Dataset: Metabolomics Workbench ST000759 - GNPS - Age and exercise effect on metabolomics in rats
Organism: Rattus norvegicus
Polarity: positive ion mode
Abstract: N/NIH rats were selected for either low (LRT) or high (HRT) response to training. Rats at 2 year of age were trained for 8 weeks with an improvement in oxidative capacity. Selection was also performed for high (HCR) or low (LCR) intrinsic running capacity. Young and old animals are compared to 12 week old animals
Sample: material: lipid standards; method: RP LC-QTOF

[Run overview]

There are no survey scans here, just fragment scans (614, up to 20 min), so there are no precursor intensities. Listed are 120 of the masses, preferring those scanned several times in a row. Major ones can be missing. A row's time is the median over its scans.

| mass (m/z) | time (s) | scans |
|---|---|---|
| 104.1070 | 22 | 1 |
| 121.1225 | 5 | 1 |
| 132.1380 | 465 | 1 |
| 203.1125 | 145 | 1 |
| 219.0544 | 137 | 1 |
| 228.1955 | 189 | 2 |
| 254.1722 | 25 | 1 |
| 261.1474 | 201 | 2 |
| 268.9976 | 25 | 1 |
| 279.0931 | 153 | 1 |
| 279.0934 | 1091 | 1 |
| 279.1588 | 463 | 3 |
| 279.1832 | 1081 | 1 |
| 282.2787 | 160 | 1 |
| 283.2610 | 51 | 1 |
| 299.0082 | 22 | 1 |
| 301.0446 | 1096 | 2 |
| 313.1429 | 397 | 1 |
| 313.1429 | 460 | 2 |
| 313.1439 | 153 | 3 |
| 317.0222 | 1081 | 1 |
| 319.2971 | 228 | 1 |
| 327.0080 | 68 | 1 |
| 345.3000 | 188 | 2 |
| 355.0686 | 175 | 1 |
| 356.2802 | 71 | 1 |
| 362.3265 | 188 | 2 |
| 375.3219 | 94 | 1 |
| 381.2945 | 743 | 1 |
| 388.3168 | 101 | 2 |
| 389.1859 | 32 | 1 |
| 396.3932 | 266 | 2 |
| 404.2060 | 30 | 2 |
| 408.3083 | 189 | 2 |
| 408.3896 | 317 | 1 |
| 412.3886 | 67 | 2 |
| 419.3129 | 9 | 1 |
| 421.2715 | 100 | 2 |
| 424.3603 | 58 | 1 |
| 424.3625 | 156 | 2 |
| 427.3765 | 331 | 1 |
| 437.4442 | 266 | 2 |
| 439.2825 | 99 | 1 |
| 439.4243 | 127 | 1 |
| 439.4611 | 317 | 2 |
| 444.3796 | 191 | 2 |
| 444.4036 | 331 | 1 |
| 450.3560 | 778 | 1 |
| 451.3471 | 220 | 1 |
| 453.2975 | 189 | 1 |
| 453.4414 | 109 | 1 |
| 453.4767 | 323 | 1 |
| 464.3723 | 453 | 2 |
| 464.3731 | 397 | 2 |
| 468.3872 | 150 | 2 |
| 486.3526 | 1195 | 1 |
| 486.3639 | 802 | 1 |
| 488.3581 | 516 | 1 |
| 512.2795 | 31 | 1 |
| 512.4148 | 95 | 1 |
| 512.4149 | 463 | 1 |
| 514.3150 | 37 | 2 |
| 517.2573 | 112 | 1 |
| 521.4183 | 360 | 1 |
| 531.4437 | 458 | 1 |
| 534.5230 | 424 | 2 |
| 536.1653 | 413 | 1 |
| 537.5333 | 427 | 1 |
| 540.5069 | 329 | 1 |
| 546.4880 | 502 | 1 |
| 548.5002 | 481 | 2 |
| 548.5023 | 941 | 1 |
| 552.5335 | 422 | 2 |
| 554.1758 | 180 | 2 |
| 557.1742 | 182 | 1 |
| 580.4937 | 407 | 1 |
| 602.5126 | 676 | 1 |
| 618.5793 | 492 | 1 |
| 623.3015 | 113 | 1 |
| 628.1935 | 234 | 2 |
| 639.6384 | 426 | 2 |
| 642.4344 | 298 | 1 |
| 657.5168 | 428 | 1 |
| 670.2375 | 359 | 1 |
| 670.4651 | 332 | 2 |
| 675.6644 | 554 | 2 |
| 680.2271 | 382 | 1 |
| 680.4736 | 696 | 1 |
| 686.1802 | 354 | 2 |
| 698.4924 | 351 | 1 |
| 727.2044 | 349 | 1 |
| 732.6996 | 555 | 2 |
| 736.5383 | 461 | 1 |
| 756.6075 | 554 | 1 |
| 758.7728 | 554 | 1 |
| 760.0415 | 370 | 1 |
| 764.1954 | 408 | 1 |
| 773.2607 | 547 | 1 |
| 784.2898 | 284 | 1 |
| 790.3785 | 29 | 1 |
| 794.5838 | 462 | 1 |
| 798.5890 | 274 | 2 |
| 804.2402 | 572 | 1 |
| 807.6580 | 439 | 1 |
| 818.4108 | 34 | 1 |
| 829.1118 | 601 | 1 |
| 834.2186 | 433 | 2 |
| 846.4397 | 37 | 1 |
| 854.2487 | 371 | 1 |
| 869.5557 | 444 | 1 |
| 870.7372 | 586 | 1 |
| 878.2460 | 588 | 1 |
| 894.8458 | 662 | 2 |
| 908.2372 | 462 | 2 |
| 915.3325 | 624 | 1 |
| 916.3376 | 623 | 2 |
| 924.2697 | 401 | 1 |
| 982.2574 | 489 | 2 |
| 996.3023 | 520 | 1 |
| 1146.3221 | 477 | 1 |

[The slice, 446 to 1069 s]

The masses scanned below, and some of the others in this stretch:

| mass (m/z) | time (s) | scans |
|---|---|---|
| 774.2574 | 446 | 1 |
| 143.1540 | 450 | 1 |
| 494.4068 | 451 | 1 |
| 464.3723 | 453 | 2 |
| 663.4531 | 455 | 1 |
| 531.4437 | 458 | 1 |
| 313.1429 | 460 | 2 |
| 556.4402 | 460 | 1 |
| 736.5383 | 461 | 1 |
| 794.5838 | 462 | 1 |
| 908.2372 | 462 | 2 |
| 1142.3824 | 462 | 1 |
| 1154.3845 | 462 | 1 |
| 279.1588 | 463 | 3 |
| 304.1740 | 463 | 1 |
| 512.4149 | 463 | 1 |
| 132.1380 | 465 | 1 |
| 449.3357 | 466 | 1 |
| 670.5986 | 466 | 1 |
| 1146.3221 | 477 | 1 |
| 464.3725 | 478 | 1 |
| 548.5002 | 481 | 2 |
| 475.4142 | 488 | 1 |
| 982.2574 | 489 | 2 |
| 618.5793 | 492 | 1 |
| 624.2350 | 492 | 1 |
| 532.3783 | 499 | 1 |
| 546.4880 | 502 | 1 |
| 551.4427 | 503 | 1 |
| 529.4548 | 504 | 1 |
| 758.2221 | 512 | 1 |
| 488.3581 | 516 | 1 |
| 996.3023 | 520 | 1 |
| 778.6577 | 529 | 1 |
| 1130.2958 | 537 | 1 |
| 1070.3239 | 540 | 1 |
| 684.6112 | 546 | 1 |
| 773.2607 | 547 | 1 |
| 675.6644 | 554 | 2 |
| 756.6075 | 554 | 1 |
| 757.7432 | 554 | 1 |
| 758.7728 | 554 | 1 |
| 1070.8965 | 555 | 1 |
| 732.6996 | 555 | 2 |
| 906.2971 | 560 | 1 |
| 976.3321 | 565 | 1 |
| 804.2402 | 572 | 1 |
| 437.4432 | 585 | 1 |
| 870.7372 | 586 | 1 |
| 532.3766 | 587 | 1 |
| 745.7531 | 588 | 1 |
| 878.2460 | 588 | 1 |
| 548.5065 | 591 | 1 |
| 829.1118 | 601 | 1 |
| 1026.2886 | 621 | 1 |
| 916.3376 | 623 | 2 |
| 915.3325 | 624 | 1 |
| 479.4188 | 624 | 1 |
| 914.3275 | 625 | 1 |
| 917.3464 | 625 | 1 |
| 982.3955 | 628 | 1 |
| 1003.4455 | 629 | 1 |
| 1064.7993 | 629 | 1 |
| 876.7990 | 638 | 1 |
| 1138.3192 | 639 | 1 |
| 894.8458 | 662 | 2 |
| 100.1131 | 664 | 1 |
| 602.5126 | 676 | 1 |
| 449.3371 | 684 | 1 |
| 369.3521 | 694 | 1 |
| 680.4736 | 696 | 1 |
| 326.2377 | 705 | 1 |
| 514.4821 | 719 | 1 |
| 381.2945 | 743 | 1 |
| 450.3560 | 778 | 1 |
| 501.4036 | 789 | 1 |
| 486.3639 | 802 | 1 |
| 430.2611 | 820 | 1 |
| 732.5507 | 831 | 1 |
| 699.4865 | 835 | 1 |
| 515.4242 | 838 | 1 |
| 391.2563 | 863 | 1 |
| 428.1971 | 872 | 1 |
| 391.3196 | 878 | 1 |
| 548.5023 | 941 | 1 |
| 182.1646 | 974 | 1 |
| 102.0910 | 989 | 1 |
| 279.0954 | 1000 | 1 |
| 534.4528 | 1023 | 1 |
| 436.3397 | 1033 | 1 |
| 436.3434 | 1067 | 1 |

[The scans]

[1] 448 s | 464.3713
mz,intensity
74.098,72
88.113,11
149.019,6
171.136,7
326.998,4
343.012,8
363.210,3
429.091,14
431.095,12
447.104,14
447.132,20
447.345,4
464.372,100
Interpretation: Best ion formula, uncertain: C28H50NO4+. This scan alone may not settle the call.
Annotated peaks:
m/z 74.098 C4H12N+
m/z 88.113 C5H14N+
m/z 447.345 C28H47O4+ loss of NH3
m/z 464.372 C28H50NO4+ precursor

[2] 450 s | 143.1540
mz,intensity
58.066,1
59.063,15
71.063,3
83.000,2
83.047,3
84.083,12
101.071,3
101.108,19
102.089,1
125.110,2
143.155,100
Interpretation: C8H19N2+; most likely C8H18N2 as [M+H]+. No structure assigned.
Annotated peaks:
m/z 58.066 C3H8N+ loss of C5H11N
m/z 84.083 C5H10N+ loss of C3H9N
m/z 101.108 C5H13N2+ loss of C3H6
m/z 143.155 C8H19N2+ precursor
Ranked candidates for C8H18N2 [M+H]+:
N,N'-di(propan-2-yl)ethene-1,2-diamine, CC(C)NC=CNC(C)C (6%)
N,N'-di(propan-2-yl)ethanimidamide, CC(=NC(C)C)NC(C)C (6%)
something else (88%)

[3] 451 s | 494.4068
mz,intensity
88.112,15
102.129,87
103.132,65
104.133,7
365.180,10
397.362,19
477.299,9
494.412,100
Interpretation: Fragments with one fitting formula: 102.129 C6H16N+, 88.112 C5H14N+.

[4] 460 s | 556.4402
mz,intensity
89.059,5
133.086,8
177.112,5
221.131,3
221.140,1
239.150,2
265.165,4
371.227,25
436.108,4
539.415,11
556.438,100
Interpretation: Tentatively Octaethylene glycol monododecyl ether, CCCCCCCCCCCCOCCOCCOCCOCCOCCOCCOCCOCCO or a related isomer (C28H58O9, [M+NH4]+).
Annotated peaks:
m/z 89.059 C4H9O2+
m/z 133.086 C6H13O3+
m/z 177.112 C8H17O4+
m/z 221.131 C17H17+
m/z 221.140 C10H21O5+
m/z 239.150 C10H23O6+
m/z 265.165 C12H25O6+
m/z 371.227 C16H35O9+
m/z 539.415 C28H59O9+ loss of NH3
m/z 556.438 C28H62NO9+ precursor

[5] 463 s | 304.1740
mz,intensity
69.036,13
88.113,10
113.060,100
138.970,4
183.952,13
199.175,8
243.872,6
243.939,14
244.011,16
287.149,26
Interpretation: Neutral losses: NH3 to 287.149. Fragments with one fitting formula: 88.113 C5H14N+. Formula candidates: C14H26NO6+, score 0.38.

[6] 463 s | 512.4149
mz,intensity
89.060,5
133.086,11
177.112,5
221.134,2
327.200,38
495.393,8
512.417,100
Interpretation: C26H58NO8+; most likely C26H54O8 as [M+NH4]+. No structure assigned.
Annotated peaks:
m/z 89.060 C4H9O2+
m/z 133.086 C6H13O3+
m/z 177.112 C8H17O4+
m/z 327.200 C14H31O8+
m/z 495.393 C26H55O8+ loss of NH3
m/z 512.417 C26H58NO8+ precursor
Ranked candidates for C26H54O8 [M+NH4]+:
Dodecylheptaglycol, CCCCCCCCCCCCOCCOCCOCCOCCOCCOCCOCCO (14%)
CCCCCCCCCCC(C)OCCOCCOCCOCCOCCOCCOCCO (in silico) (7%)
CCCCCCCC(CCCC)OCCOCCOCCOCCOCCOCCOCCO (6%)
something else (73%)

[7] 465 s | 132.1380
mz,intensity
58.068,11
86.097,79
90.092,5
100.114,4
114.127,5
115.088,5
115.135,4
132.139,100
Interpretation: C7H18NO+; most likely C7H17NO as [M+H]+. No structure assigned.
Annotated peaks:
m/z 86.097 C5H12N+ loss of C2H6O
m/z 90.092 C4H12NO+ loss of C3H6
m/z 100.114 C6H14N+ loss of CH4O
m/z 114.127 C7H16N+ loss of H2O
m/z 132.139 C7H18NO+ precursor

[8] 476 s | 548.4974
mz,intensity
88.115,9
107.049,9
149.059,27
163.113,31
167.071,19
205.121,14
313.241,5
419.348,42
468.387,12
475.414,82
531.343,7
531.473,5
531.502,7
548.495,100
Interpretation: Formula candidates: C35H66NO3+, score 0.47.

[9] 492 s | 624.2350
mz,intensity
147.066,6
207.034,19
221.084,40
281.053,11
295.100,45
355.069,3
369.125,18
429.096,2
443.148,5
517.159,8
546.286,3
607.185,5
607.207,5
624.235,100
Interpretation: Likely siloxane background ion.

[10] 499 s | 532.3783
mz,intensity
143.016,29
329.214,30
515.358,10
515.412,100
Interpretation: Best ion formula, uncertain: C28H54NO8+. Some main peaks are unassigned, so the spectrum may be mixed.

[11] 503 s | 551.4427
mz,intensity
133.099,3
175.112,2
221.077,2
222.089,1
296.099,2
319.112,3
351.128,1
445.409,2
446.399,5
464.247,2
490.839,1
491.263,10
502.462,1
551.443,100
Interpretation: Composition C35H60NaO3+; not identified further. Another ion of the same compound would help confirm this.

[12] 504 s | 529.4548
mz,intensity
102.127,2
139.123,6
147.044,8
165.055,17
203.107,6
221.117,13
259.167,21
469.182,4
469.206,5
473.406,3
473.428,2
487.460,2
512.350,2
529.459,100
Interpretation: Tentatively CCCCCCCCCCCCCCCCCCOC(=O)C=Cc1cc(C(C)(C)C)c(O)c(C(C)(C)C)c1 or a related isomer (C35H60O3, [M+H]+). This scan alone may not settle the call.
Annotated peaks:
m/z 147.044 C9H7O2+
m/z 165.055 C9H9O3+
m/z 203.107 C13H15O2+
m/z 221.117 C13H17O3+
m/z 259.167 C17H23O2+
m/z 529.459 C35H61O3+ precursor

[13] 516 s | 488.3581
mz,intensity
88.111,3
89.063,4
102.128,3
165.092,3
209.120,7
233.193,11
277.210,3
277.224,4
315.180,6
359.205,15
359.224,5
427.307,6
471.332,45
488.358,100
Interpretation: Tentatively CC(C)(C)CC(C)(C)c1ccc(OCCOCCOCCOCCOCCOCCO)cc1 or a related isomer (C26H46O7, [M+NH4]+).
Annotated peaks:
m/z 165.092 C10H13O2+
m/z 233.193 C16H25O+
m/z 315.180 C16H27O6+
m/z 359.205 C18H31O7+
m/z 427.307 C24H43O6+ loss of C2H7NO
m/z 471.332 C26H47O7+ loss of NH3
m/z 488.358 C26H50NO7+ precursor
Ranked candidates for C26H46O7 [M+NH4]+:
CC(C)(C)CC(C)(C)c1ccc(OCCOCCOCCOCCOCCOCCO)cc1 (44%)
something else (56%)

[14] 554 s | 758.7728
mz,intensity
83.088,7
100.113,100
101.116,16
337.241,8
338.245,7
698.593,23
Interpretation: Fragments with one fitting formula: 100.113 C6H14N+. Formula candidates: C51H100NO2+, score 0.52.

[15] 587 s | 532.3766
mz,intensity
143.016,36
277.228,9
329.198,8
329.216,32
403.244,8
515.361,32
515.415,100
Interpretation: Best ion formula, uncertain: C28H54NO8+.

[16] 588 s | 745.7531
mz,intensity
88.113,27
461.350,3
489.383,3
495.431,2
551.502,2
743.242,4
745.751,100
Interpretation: Fragments with one fitting formula: 88.113 C5H14N+. Formula candidates: C49H97N2O2+, score 0.14.

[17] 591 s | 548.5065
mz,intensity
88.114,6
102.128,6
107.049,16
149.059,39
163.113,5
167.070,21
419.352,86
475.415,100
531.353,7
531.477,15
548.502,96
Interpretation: Likely Irganox 1076, CCCCCCCCCCCCCCCCCCOC(=O)CCc1cc(C(C)(C)C)c(O)c(C(C)(C)C)c1 or a close isomer (C35H62O3, [M+NH4]+). Class: Fatty Acyls.
Annotated peaks:
m/z 107.049 C7H7O+
m/z 149.059 C9H9O2+
m/z 163.113 C11H15O+
m/z 167.070 C9H11O3+
m/z 419.352 C27H47O3+
m/z 475.415 C31H55O3+ loss of C4H11N
m/z 531.477 C35H63O3+ loss of NH3
m/z 548.502 C35H66NO3+ precursor
Ranked candidates for C35H62O3 [M+NH4]+:
Irganox 1076, CCCCCCCCCCCCCCCCCCOC(=O)CCc1cc(C(C)(C)C)c(O)c(C(C)(C)C)c1 (41%)
something else (59%)

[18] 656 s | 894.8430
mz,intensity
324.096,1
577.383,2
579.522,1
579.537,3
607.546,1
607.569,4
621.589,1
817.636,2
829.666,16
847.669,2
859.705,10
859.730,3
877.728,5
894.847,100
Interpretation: Level 3: TG 53:0 | C56H108O6 | [M+NH4]+.
Annotated peaks:
m/z 579.537 C37H71O4+
m/z 607.569 C39H75O4+
m/z 621.589 C40H77O4+
m/z 894.847 C56H112NO6+ precursor

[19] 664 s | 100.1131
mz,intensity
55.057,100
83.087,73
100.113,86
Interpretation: Composition C6H14N+; not identified further.

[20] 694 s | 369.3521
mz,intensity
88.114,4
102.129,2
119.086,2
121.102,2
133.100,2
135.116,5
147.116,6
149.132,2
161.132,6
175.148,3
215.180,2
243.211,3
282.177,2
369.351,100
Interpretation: Best ion formula, uncertain: C27H45+.
Annotated peaks:
m/z 119.086 C9H11+
m/z 121.102 C9H13+
m/z 133.100 C10H13+
m/z 135.116 C10H15+
m/z 147.116 C11H15+
m/z 149.132 C11H17+
m/z 161.132 C12H17+
m/z 175.148 C13H19+
m/z 215.180 C16H23+
m/z 243.211 C18H27+
m/z 369.351 C27H45+ precursor

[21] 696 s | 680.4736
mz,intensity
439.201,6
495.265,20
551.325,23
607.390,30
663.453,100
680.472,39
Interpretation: [M+NH4]+ of C42H63O4P, probably Tris(2,4-di-tert-butylphenyl)phosphate, CC(C)(C)c1ccc(OP(=O)(Oc2ccc(C(C)(C)C)cc2C(C)(C)C)Oc2ccc(C(C)(C)C)cc2C(C)(C)C)c(C(C)(C)C)c1.
Annotated peaks:
m/z 439.201 C26H32O4P+
m/z 495.265 C30H40O4P+
m/z 551.325 C34H48O4P+
m/z 607.390 C38H56O4P+ loss of C4H11N
m/z 663.453 C42H64O4P+ loss of NH3
Ranked candidates for C42H63O4P [M+NH4]+:
Tris(2,4-di-tert-butylphenyl)phosphate, CC(C)(C)c1ccc(OP(=O)(Oc2ccc(C(C)(C)C)cc2C(C)(C)C)Oc2ccc(C(C)(C)C)cc2C(C)(C)C)c(C(C)(C)C)c1 (73%)
tris(3,5-ditert-butylphenyl) phosphate, CC(C)(C)c1cc(OP(=O)(Oc2cc(C(C)(C)C)cc(C(C)(C)C)c2)Oc2cc(C(C)(C)C)cc(C(C)(C)C)c2)cc(C(C)(C)C)c1 (4%)
something else (23%)

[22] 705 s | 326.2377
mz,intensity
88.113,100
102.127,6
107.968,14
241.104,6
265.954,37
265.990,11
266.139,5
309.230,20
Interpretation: Fragments with one fitting formula: 102.127 C6H16N+, 88.113 C5H14N+.

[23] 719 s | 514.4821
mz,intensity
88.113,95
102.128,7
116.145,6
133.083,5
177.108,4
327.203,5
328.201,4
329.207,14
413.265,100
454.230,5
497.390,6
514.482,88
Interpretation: Fragments with one fitting formula: 116.145 C7H18N+, 102.128 C6H16N+, 88.113 C5H14N+.

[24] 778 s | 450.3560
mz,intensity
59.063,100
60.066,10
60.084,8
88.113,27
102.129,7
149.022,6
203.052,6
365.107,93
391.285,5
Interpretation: Fragments with one fitting formula: 102.129 C6H16N+, 88.113 C5H14N+.

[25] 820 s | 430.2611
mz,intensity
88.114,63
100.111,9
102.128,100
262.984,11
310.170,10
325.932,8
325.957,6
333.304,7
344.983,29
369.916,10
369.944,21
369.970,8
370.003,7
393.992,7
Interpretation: Fragments with one fitting formula: 102.128 C6H16N+, 100.111 C6H14N+.

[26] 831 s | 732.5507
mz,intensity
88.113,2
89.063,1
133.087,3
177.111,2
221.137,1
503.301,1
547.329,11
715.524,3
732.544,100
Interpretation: C36H78NO13+; most likely C36H74O13 as [M+NH4]+. No structure assigned. Class: Organooxygen compounds.
Annotated peaks:
m/z 133.087 C6H13O3+
m/z 177.111 C8H17O4+
m/z 221.137 C10H21O5+
m/z 503.301 C22H47O12+
m/z 547.329 C24H51O13+
m/z 715.524 C36H75O13+ loss of NH3
m/z 732.544 C36H78NO13+ precursor
Ranked candidates for C36H74O13 [M+NH4]+:
CCCCCCCCCCCCOCCOCCOCCOCCOCCOCCOCCOCCOCCOCCOCCOCCO (23%)
CCCCCCCCCCC(C)OCCOCCOCCOCCOCCOCCOCCOCCOCCOCCOCCOCCO (in silico) (4%)
something else (73%)

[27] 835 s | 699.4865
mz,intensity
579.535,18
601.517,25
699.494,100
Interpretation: C37H73NaO8P+; most likely C37H73O8P as [M+Na]+. No structure assigned.
Annotated peaks:
m/z 579.535 C35H72NaO4+
m/z 601.517 C37H70NaO4+ loss of H3PO4
m/z 699.494 C37H73NaO8P+ precursor

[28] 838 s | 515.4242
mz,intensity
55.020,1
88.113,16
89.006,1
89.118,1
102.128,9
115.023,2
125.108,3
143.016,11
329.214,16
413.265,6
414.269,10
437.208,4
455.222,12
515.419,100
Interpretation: Fragments with one fitting formula: 102.128 C6H16N+, 88.113 C5H14N+, 55.020 C3H3O+.

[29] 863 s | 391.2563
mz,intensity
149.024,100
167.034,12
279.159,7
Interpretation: Formula candidates: C22H35N2O4+, score 0.11.

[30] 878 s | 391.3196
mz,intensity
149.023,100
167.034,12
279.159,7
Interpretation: C25H43O3+; most likely C25H42O3 as [M+H]+. No structure assigned.

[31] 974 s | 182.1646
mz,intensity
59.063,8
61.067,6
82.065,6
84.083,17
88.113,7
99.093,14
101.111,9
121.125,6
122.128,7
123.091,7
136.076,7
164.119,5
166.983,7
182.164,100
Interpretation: Best ion formula, uncertain: C10H20N3+. The call may need more than this one scan.

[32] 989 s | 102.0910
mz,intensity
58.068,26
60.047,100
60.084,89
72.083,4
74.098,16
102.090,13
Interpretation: Best ion formula, uncertain: C5H12NO+.

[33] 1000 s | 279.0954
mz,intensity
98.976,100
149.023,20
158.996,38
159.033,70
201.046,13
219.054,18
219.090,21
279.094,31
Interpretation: Likely metal adduct ion.

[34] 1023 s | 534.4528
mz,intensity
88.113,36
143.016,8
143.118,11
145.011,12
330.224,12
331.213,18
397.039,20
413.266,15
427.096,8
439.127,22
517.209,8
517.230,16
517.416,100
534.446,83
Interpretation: Fragments with one fitting formula: 88.113 C5H14N+.

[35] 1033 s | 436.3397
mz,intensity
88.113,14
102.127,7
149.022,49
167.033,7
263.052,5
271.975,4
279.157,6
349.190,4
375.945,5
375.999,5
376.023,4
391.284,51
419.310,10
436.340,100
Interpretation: Neutral losses: C2H7N to 391.284. Fragments with one fitting formula: 102.127 C6H16N+, 88.113 C5H14N+. Formula candidates: C24H47NNaO4+, score 0.11.

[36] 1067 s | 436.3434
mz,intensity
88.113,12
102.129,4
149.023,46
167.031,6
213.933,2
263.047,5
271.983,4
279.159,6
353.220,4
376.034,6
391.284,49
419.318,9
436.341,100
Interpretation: Neutral losses: NH3 to 419.318, C2H7N to 391.284. Fragments with one fitting formula: 102.129 C6H16N+, 88.113 C5H14N+.

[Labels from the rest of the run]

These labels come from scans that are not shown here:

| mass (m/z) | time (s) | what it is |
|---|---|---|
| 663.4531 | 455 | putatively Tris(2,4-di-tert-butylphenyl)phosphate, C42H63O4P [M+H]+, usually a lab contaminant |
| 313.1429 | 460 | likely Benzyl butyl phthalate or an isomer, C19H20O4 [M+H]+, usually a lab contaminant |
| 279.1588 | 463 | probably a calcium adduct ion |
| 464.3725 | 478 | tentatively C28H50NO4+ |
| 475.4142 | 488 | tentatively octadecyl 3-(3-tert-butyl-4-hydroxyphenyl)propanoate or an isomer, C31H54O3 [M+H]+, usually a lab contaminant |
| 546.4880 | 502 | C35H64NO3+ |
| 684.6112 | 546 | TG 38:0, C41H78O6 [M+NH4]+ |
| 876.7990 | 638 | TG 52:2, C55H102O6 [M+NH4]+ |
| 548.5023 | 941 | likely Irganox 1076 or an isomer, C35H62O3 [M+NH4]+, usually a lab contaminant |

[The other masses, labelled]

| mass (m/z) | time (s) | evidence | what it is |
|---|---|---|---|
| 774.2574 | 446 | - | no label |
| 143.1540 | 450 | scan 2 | probably C8H18N2 [M+H]+ |
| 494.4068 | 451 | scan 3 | no label |
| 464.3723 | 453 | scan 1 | tentatively C28H50NO4+ |
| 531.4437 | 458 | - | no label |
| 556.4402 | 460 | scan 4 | tentatively Octaethylene glycol monododecyl ether or an isomer, C28H58O9 [M+NH4]+, usually a lab contaminant |
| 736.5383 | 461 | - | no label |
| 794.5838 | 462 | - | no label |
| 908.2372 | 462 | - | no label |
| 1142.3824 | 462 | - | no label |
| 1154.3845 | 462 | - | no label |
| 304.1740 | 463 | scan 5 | no label |
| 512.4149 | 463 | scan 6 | probably C26H54O8 [M+NH4]+ |
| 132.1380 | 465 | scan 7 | probably C7H17NO [M+H]+ |
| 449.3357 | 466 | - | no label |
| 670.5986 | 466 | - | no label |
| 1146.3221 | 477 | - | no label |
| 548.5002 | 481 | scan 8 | no label |
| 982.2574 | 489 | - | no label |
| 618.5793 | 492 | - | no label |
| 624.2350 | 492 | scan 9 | probably a siloxane background ion |
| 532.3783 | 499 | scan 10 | tentatively C28H54NO8+ (the spectrum may be mixed) |
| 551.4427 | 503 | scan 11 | probably C35H60NaO3+ |
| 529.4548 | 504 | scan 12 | tentatively CCCCCCCCCCCCCCCCCCOC(=O)C=Cc1cc(C(C)(C)C)c(O)c(C(C)(C)C)c1 or an isomer, C35H60O3 [M+H]+, usually a lab contaminant |
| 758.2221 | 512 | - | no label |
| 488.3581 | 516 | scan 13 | tentatively CC(C)(C)CC(C)(C)c1ccc(OCCOCCOCCOCCOCCOCCO)cc1 or an isomer, C26H46O7 [M+NH4]+, usually a lab contaminant |
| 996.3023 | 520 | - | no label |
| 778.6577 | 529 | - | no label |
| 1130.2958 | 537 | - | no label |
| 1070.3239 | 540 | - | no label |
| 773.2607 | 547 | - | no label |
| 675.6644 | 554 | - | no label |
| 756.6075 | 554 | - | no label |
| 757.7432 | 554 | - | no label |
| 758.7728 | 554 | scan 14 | no label |
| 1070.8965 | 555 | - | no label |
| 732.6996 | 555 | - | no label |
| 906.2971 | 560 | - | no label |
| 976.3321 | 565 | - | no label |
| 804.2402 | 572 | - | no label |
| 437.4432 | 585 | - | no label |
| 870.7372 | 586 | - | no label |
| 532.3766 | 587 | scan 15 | tentatively C28H54NO8+ |
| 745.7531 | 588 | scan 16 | no label |
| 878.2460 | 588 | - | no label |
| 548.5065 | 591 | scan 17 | likely Irganox 1076 or an isomer, C35H62O3 [M+NH4]+, usually a lab contaminant |
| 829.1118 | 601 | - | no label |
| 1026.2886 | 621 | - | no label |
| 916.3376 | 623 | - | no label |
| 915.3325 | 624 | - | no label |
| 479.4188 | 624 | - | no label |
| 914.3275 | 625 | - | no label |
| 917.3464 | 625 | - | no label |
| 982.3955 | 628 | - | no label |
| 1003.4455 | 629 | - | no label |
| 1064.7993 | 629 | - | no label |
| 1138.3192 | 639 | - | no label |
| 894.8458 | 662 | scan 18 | TG 53:0, C56H108O6 [M+NH4]+ |
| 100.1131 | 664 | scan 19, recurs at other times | probably C6H14N+ (perhaps background, or a peak's tail) |
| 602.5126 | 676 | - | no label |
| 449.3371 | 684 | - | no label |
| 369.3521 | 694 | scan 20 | tentatively C27H45+ |
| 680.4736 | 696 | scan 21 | likely Tris(2,4-di-tert-butylphenyl)phosphate, C42H63O4P [M+NH4]+, usually a lab contaminant |
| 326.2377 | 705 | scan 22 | no label |
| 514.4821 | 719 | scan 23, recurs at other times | no label (perhaps background, or a peak's tail) |
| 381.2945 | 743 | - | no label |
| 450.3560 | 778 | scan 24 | no label |
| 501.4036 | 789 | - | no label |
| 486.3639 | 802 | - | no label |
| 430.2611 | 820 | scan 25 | no label |
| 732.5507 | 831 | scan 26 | probably C36H74O13 [M+NH4]+ |
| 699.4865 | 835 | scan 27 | probably C37H73O8P [M+Na]+ |
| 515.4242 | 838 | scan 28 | no label |
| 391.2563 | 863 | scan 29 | no label |
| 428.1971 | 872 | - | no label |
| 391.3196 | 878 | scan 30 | probably C25H42O3 [M+H]+ |
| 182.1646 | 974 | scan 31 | tentatively C10H20N3+ |
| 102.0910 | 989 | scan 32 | tentatively C5H12NO+ |
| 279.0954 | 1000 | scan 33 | probably a metal adduct ion |
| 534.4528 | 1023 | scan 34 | no label |
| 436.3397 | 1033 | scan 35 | no label |
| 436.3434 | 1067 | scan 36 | no label |